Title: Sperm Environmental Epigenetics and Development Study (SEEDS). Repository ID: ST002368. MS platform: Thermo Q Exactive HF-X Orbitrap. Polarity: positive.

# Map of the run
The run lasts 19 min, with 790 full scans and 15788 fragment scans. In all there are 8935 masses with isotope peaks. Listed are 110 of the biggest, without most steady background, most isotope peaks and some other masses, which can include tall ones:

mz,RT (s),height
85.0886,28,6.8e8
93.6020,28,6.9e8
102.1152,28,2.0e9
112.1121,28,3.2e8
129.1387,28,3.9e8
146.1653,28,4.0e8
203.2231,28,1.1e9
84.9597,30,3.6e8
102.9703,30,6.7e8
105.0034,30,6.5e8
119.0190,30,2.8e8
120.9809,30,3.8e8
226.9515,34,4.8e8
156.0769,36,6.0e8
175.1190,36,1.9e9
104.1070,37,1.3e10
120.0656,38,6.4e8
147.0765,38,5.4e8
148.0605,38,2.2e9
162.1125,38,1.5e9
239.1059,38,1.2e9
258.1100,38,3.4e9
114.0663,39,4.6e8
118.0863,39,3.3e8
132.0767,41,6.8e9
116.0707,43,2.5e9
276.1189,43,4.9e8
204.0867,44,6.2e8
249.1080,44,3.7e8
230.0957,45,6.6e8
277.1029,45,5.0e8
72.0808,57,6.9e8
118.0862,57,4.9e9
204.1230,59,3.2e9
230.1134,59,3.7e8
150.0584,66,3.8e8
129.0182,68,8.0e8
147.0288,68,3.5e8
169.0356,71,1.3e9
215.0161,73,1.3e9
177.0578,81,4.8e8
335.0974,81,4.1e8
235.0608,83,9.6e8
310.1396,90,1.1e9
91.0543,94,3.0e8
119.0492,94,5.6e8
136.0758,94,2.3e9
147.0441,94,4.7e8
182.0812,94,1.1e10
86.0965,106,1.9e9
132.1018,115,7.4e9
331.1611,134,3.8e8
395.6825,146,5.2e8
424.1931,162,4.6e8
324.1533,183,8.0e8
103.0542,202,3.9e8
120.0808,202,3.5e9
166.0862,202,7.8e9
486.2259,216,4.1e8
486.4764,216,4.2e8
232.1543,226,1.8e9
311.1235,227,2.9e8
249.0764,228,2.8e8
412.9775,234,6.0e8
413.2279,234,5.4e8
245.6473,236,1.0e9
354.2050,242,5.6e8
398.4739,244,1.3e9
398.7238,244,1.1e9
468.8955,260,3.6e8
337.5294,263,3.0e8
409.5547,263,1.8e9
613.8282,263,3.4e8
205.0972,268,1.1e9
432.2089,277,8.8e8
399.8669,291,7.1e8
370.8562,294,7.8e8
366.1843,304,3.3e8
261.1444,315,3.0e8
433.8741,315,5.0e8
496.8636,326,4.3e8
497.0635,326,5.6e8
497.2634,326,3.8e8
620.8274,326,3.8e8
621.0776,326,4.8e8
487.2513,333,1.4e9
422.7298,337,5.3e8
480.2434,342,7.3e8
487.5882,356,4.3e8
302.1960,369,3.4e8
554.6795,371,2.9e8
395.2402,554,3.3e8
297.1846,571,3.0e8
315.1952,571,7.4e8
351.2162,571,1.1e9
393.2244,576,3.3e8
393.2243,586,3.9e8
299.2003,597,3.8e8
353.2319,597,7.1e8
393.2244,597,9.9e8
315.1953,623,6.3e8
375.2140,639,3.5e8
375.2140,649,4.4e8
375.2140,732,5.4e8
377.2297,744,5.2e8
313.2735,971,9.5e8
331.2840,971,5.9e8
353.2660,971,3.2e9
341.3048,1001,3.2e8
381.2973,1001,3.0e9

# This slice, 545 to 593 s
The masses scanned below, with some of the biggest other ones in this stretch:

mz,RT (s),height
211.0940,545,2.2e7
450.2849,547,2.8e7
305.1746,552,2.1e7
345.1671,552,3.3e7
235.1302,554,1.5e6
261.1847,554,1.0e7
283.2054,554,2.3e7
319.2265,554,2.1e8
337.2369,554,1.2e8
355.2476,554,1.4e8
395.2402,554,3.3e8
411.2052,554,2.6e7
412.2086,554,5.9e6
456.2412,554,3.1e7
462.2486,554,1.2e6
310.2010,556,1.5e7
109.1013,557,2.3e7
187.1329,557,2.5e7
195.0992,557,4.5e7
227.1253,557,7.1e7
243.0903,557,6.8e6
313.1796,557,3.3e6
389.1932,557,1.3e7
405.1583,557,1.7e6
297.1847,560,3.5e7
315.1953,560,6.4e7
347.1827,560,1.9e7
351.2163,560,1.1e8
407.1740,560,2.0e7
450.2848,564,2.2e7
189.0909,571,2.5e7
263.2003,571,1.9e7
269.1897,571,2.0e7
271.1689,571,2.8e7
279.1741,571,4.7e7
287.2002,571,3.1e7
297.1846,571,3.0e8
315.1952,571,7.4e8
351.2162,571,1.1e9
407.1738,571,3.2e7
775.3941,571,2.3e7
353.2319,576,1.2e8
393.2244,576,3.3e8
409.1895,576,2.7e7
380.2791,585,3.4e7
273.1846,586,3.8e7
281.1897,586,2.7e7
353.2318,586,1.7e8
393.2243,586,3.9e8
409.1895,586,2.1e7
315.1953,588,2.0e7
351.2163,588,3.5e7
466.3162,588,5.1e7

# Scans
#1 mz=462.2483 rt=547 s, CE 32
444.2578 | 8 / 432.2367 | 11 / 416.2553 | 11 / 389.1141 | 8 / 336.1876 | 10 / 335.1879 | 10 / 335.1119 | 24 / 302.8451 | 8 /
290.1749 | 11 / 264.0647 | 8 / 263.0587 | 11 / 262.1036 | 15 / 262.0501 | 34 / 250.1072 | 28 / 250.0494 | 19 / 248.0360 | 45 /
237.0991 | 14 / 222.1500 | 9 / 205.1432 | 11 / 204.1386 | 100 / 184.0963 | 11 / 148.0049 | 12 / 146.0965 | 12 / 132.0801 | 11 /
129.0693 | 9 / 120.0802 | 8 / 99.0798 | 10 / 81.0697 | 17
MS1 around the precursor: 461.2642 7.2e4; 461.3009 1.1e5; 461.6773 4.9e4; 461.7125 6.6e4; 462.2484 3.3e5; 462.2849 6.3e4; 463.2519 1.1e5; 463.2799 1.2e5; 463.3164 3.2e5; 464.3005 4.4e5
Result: Fragments with one fitting formula: 146.0965 C10H12N+, 81.0697 C6H9+.

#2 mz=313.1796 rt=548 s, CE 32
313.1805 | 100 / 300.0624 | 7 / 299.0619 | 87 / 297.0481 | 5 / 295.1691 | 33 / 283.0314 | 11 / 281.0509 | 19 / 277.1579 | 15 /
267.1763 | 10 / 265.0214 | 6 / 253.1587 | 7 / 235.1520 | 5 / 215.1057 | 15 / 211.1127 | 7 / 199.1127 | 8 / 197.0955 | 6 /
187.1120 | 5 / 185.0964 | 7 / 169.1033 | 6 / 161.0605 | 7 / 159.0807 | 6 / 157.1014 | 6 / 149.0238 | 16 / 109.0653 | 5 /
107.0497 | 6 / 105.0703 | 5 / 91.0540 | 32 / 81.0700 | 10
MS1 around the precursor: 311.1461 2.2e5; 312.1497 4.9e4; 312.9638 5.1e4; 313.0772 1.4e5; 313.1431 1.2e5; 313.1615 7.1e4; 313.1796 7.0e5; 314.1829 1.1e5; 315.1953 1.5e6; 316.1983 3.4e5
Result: Mass differences fit H2O to 295.1691, 2 H2O to 277.1579. Fragments with one fitting formula: 157.1014 C12H13+, 109.0653 C7H9O+, 107.0497 C7H7O+, 91.0540 C7H7+, 81.0700 C6H9+.

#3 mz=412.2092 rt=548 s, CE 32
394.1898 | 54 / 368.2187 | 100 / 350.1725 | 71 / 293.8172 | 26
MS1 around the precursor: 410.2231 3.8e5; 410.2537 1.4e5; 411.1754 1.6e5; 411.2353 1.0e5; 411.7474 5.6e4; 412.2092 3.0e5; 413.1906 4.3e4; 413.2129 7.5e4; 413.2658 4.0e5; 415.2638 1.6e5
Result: Mass differences fit CO2 to 368.2187. Likely formula C22H31NO5 ([M+Na]+, ion C22H31NNaO5+). Another ion of the same compound would help confirm this.

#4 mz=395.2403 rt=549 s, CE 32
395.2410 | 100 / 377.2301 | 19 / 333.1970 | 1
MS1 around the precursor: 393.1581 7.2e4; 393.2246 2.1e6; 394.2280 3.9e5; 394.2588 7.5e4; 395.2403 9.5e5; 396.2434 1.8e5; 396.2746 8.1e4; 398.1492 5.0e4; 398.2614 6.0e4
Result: Mass differences fit H2O to 377.2301. Composition C20H36NaO6+; not identified further.

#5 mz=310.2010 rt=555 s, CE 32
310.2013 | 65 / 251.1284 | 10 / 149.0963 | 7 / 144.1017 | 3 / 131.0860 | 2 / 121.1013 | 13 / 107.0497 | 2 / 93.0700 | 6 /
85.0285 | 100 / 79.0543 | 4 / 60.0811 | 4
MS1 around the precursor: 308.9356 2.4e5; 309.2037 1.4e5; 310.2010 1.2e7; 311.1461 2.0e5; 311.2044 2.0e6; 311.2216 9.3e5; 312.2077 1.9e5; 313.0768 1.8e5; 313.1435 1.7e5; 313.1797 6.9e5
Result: Level 3: CAR 10:3 | C17H27NO4 | [M+H]+. Double-bond position and branching are not determined.

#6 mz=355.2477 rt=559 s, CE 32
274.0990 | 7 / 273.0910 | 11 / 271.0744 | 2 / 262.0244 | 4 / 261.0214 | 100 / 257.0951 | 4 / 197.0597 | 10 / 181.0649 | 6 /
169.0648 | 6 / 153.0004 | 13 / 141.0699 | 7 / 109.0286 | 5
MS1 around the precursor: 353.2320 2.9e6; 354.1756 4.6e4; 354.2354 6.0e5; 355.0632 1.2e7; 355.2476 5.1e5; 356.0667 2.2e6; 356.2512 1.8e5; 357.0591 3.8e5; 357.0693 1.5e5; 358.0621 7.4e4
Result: Composition C20H35O5+; not identified further. A better scan would help confirm this. Some main peaks are unassigned, so the spectrum may be mixed. The spectrum may be mixed.

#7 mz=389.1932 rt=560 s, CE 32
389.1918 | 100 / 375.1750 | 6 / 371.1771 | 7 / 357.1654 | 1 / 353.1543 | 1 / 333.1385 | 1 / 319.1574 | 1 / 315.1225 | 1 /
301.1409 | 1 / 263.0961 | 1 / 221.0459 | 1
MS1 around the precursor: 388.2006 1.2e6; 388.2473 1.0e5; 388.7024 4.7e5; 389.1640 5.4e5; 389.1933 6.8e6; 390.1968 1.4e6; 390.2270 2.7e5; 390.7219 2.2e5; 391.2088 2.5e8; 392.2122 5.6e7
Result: Ion formula probably C20H30NaO6+. A better scan would help confirm this.

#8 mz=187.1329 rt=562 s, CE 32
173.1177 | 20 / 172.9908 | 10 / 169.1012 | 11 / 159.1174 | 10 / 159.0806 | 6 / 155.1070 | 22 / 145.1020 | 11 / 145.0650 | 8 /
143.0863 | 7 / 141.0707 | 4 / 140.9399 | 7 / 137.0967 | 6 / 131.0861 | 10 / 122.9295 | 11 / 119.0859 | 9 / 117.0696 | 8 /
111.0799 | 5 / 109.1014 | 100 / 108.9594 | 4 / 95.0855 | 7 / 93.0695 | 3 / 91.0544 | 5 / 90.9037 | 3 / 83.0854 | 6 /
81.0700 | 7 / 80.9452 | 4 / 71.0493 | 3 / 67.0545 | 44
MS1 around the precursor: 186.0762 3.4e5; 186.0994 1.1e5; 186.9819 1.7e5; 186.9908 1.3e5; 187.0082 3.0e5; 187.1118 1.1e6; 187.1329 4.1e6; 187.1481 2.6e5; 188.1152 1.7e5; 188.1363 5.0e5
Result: Mass differences fit CH4O to 155.1070. Likely formula C10H18O3 ([M+H]+, ion C10H19O3+).

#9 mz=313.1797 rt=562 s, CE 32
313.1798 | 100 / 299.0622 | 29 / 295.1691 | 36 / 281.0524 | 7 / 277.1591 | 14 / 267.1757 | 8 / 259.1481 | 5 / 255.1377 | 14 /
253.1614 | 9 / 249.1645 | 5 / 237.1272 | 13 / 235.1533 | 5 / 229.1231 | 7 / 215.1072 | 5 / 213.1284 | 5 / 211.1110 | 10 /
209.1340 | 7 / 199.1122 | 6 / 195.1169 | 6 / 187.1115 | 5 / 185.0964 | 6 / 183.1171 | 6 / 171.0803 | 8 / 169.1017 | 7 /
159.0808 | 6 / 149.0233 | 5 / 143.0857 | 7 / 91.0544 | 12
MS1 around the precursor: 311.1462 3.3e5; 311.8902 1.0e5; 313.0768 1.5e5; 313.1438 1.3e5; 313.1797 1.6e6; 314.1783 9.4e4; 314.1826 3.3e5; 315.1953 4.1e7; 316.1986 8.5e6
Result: Mass differences fit H2O to 295.1691, 2 H2O to 277.1591, 3 H2O to 259.1481, CH2O2 + H2O to 249.1645. Fragments with one fitting formula: 169.1017 C13H13+, 143.0857 C11H11+, 91.0544 C7H7+.

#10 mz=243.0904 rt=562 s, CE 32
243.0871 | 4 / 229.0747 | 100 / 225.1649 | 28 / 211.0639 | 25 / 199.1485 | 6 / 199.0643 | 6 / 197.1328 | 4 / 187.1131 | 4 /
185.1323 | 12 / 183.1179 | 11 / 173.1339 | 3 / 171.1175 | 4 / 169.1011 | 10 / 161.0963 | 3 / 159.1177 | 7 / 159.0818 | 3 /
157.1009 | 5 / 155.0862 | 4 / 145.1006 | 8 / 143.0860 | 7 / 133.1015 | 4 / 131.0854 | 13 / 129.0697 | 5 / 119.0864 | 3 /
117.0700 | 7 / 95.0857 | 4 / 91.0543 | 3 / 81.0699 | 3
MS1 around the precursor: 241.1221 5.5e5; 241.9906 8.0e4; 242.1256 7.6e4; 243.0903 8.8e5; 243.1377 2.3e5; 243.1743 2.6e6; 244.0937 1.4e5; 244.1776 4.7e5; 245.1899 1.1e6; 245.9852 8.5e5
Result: Reads as metal adduct ion. A better scan would help confirm this. The spectrum may be mixed.

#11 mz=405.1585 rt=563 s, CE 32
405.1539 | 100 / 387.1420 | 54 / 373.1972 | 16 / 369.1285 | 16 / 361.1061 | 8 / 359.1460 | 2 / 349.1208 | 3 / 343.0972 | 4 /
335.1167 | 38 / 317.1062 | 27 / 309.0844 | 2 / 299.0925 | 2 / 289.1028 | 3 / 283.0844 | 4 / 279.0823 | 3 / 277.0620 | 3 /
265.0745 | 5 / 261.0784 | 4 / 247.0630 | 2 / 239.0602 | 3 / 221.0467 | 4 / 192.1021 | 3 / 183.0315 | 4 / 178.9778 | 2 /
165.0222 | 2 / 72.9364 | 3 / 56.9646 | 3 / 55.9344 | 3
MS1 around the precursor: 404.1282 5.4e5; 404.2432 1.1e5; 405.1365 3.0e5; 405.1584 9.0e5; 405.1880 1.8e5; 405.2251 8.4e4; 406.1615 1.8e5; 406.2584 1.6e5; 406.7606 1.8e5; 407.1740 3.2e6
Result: Probably not a sample metabolite as such: iron adduct ion, FeC14H36NO6Cl+. A better scan would help confirm this.

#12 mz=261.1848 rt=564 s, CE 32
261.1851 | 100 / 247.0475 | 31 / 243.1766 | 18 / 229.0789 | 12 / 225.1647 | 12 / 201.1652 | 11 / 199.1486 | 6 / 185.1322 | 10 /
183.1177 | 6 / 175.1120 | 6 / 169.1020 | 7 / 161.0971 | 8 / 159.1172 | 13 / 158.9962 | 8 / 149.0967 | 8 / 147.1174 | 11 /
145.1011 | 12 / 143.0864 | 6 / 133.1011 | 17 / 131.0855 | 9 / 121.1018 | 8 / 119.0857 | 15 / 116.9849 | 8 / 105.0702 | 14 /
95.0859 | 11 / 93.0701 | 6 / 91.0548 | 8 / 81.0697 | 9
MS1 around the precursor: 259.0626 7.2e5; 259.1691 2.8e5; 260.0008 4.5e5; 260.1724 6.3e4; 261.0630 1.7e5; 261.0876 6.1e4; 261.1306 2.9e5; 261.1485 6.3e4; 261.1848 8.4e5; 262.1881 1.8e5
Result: Mass differences fit 2 H2O to 225.1647. Composition C17H25O2+; not identified further.

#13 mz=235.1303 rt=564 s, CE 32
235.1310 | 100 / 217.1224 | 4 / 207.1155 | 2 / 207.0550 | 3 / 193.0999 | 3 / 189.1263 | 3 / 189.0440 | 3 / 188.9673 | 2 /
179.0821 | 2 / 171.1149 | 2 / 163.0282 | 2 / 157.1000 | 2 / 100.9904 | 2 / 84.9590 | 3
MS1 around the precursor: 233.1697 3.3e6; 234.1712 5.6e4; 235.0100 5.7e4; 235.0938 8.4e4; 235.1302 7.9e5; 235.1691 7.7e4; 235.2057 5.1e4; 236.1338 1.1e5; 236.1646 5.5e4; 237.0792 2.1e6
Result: Mass differences fit CH2O2 + H2O to 171.1149. Ion formula probably C12H20NaO3+. A better scan would help confirm this.

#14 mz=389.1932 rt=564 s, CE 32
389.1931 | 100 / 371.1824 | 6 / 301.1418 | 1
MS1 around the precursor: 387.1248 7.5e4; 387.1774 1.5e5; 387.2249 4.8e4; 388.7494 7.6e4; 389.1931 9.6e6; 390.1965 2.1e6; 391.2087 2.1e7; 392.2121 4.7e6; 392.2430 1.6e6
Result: Mass differences fit H2O to 371.1824. Likely formula C20H30O6 ([M+Na]+, ion C20H30NaO6+).

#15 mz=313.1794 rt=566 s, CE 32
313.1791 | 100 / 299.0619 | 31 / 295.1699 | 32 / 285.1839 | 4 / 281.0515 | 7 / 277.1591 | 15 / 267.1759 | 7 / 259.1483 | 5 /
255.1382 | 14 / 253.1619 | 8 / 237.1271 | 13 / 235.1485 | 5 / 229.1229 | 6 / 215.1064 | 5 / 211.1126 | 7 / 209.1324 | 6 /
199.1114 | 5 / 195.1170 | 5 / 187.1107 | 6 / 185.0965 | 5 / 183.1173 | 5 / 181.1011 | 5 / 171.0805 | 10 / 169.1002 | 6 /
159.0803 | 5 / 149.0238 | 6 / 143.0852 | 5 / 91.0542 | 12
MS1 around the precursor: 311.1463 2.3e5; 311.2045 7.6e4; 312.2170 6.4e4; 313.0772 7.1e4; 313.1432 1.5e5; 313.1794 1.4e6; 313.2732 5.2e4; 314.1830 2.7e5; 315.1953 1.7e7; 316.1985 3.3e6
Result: Mass differences fit H2O to 295.1699, CO to 285.1839, 2 H2O to 277.1591, 3 H2O to 259.1483. Fragments with one fitting formula: 143.0852 C11H11+, 91.0542 C7H7+.

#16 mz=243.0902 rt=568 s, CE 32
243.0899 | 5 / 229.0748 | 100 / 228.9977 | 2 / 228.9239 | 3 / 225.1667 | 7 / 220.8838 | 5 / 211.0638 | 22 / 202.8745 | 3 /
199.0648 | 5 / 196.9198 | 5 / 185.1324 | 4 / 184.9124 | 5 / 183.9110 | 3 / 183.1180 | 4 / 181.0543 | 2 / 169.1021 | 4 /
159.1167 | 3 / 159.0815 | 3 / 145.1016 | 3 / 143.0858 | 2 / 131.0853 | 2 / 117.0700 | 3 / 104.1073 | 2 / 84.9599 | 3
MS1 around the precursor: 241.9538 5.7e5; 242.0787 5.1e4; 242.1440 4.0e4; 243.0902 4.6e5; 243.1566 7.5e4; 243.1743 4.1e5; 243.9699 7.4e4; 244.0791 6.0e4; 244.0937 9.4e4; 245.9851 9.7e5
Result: Reads as metal adduct ion. A better scan would help confirm this. The spectrum may be mixed.

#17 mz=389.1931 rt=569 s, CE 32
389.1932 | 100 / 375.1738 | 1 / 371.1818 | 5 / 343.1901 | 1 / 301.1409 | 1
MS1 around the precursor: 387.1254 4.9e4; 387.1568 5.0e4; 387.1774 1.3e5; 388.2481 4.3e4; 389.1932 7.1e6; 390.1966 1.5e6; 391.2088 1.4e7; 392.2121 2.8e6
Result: Mass differences fit H2O to 371.1818. Likely formula C20H30O6 ([M+Na]+, ion C20H30NaO6+).

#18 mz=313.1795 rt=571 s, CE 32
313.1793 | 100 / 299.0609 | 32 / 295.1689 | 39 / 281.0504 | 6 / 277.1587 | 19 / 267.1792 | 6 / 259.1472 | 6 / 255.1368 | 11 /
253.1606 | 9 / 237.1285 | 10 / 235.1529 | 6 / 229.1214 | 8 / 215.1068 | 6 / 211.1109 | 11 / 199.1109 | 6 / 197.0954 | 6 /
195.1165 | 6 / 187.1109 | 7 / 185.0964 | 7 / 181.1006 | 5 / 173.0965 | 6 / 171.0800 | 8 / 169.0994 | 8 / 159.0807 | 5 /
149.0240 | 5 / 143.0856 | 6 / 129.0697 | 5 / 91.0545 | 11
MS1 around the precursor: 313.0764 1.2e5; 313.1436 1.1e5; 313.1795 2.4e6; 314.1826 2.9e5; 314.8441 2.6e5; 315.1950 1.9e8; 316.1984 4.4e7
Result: Mass differences fit H2O to 295.1689, 2 H2O to 277.1587, 3 H2O to 259.1472. Fragments with one fitting formula: 143.0856 C11H11+, 129.0697 C10H9+, 91.0545 C7H7+.

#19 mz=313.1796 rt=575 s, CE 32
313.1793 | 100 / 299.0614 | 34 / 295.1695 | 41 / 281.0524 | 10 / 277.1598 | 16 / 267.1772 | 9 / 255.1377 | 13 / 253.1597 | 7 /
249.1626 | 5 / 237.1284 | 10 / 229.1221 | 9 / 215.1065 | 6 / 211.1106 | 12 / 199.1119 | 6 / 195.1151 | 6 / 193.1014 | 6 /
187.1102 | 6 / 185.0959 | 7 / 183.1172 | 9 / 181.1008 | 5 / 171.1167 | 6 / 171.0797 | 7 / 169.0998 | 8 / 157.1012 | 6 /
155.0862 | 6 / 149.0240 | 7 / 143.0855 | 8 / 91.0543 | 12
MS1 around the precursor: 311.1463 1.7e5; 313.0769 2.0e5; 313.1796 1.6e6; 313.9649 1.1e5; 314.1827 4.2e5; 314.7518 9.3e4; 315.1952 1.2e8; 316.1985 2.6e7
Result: Mass differences fit H2O to 295.1695, 2 H2O to 277.1598, C2H4O2 to 253.1597, CH2O2 + H2O to 249.1626. Fragments with one fitting formula: 171.1167 C13H15+, 157.1012 C12H13+, 155.0862 C12H11+, 143.0855 C11H11+, 91.0543 C7H7+.

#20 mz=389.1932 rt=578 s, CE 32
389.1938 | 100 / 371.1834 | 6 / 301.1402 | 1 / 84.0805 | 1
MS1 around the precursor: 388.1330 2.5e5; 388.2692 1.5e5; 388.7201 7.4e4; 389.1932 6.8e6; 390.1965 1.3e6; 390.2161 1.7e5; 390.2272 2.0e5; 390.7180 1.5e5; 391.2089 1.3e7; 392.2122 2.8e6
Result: Mass differences fit H2O to 371.1834. Ion formula probably C20H30NaO6+.

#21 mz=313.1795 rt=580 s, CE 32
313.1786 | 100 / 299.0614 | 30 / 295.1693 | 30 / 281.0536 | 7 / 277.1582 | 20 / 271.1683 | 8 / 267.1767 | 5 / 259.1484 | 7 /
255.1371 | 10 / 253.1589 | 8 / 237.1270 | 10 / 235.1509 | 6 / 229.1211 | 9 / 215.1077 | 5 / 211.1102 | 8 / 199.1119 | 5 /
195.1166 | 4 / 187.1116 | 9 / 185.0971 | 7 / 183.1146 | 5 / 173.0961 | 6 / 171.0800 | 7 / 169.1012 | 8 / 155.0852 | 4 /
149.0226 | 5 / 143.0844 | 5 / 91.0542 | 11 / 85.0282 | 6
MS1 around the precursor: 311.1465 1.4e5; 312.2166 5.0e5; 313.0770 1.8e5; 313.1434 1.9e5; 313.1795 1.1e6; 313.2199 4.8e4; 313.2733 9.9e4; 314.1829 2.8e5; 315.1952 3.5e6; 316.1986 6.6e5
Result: Mass differences fit H2O to 295.1693, 2 H2O to 277.1582, C2H2O to 271.1683, C2H4O2 to 253.1589. Fragments with one fitting formula: 169.1012 C13H13+, 155.0852 C12H11+, 91.0542 C7H7+, 85.0282 C4H5O2+.

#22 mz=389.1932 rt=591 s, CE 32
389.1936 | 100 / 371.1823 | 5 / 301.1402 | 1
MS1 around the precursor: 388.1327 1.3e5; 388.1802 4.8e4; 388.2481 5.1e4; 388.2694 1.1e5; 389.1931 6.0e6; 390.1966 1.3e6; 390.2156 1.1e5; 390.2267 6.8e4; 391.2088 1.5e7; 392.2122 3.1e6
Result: Mass differences fit H2O to 371.1823. Likely formula C20H30O6 ([M+Na]+, ion C20H30NaO6+).

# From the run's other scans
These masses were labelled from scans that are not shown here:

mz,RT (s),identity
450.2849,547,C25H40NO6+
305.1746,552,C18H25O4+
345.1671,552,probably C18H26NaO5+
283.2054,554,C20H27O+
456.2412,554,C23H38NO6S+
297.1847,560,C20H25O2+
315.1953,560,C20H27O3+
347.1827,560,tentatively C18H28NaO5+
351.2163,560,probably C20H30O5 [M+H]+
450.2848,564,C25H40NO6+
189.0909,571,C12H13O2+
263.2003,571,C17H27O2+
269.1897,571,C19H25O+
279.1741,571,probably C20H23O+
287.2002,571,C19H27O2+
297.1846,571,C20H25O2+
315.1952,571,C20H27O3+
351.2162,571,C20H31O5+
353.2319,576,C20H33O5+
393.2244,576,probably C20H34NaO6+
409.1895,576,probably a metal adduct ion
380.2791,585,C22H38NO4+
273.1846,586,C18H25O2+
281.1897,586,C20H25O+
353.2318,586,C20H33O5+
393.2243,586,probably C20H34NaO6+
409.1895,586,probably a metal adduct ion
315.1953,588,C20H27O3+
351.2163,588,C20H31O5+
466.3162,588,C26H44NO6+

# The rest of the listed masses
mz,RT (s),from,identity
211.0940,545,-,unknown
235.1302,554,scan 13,tentatively C12H20NaO3+
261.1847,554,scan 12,C17H25O2+
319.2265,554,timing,probably [M+H-2H2O]+ of the molecule that gives 355.2476 (C20H34O5)
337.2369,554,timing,probably [M+H-H2O]+ of the molecule that gives 355.2476 (C20H34O5)
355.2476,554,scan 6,"probably C20H35O5+ (the spectrum may be mixed), which with 337.2369 and 319.2265 fits [M+H]+ of C20H34O5"
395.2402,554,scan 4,C20H36NaO6+
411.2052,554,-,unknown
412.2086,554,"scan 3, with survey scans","probably an isotope peak of 411.2052, and not the ion that its scan alone suggests"
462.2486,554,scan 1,unknown
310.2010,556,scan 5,"CAR 10:3, C17H27NO4 [M+H]+"
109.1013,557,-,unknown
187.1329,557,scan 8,probably C10H18O3 [M+H]+
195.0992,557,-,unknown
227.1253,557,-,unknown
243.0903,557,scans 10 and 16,probably a metal adduct ion
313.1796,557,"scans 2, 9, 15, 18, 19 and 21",unknown
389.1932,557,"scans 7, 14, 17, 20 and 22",probably C20H30O6 [M+Na]+
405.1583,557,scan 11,probably an iron adduct ion
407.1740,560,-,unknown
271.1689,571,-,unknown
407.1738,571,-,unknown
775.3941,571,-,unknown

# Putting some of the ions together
- At 554 s, 3 masses probably come from one molecule, C20H34O5: 355.2476 [M+H]+, 337.2369 [M+H-H2O]+ and 319.2265 [M+H-2H2O]+.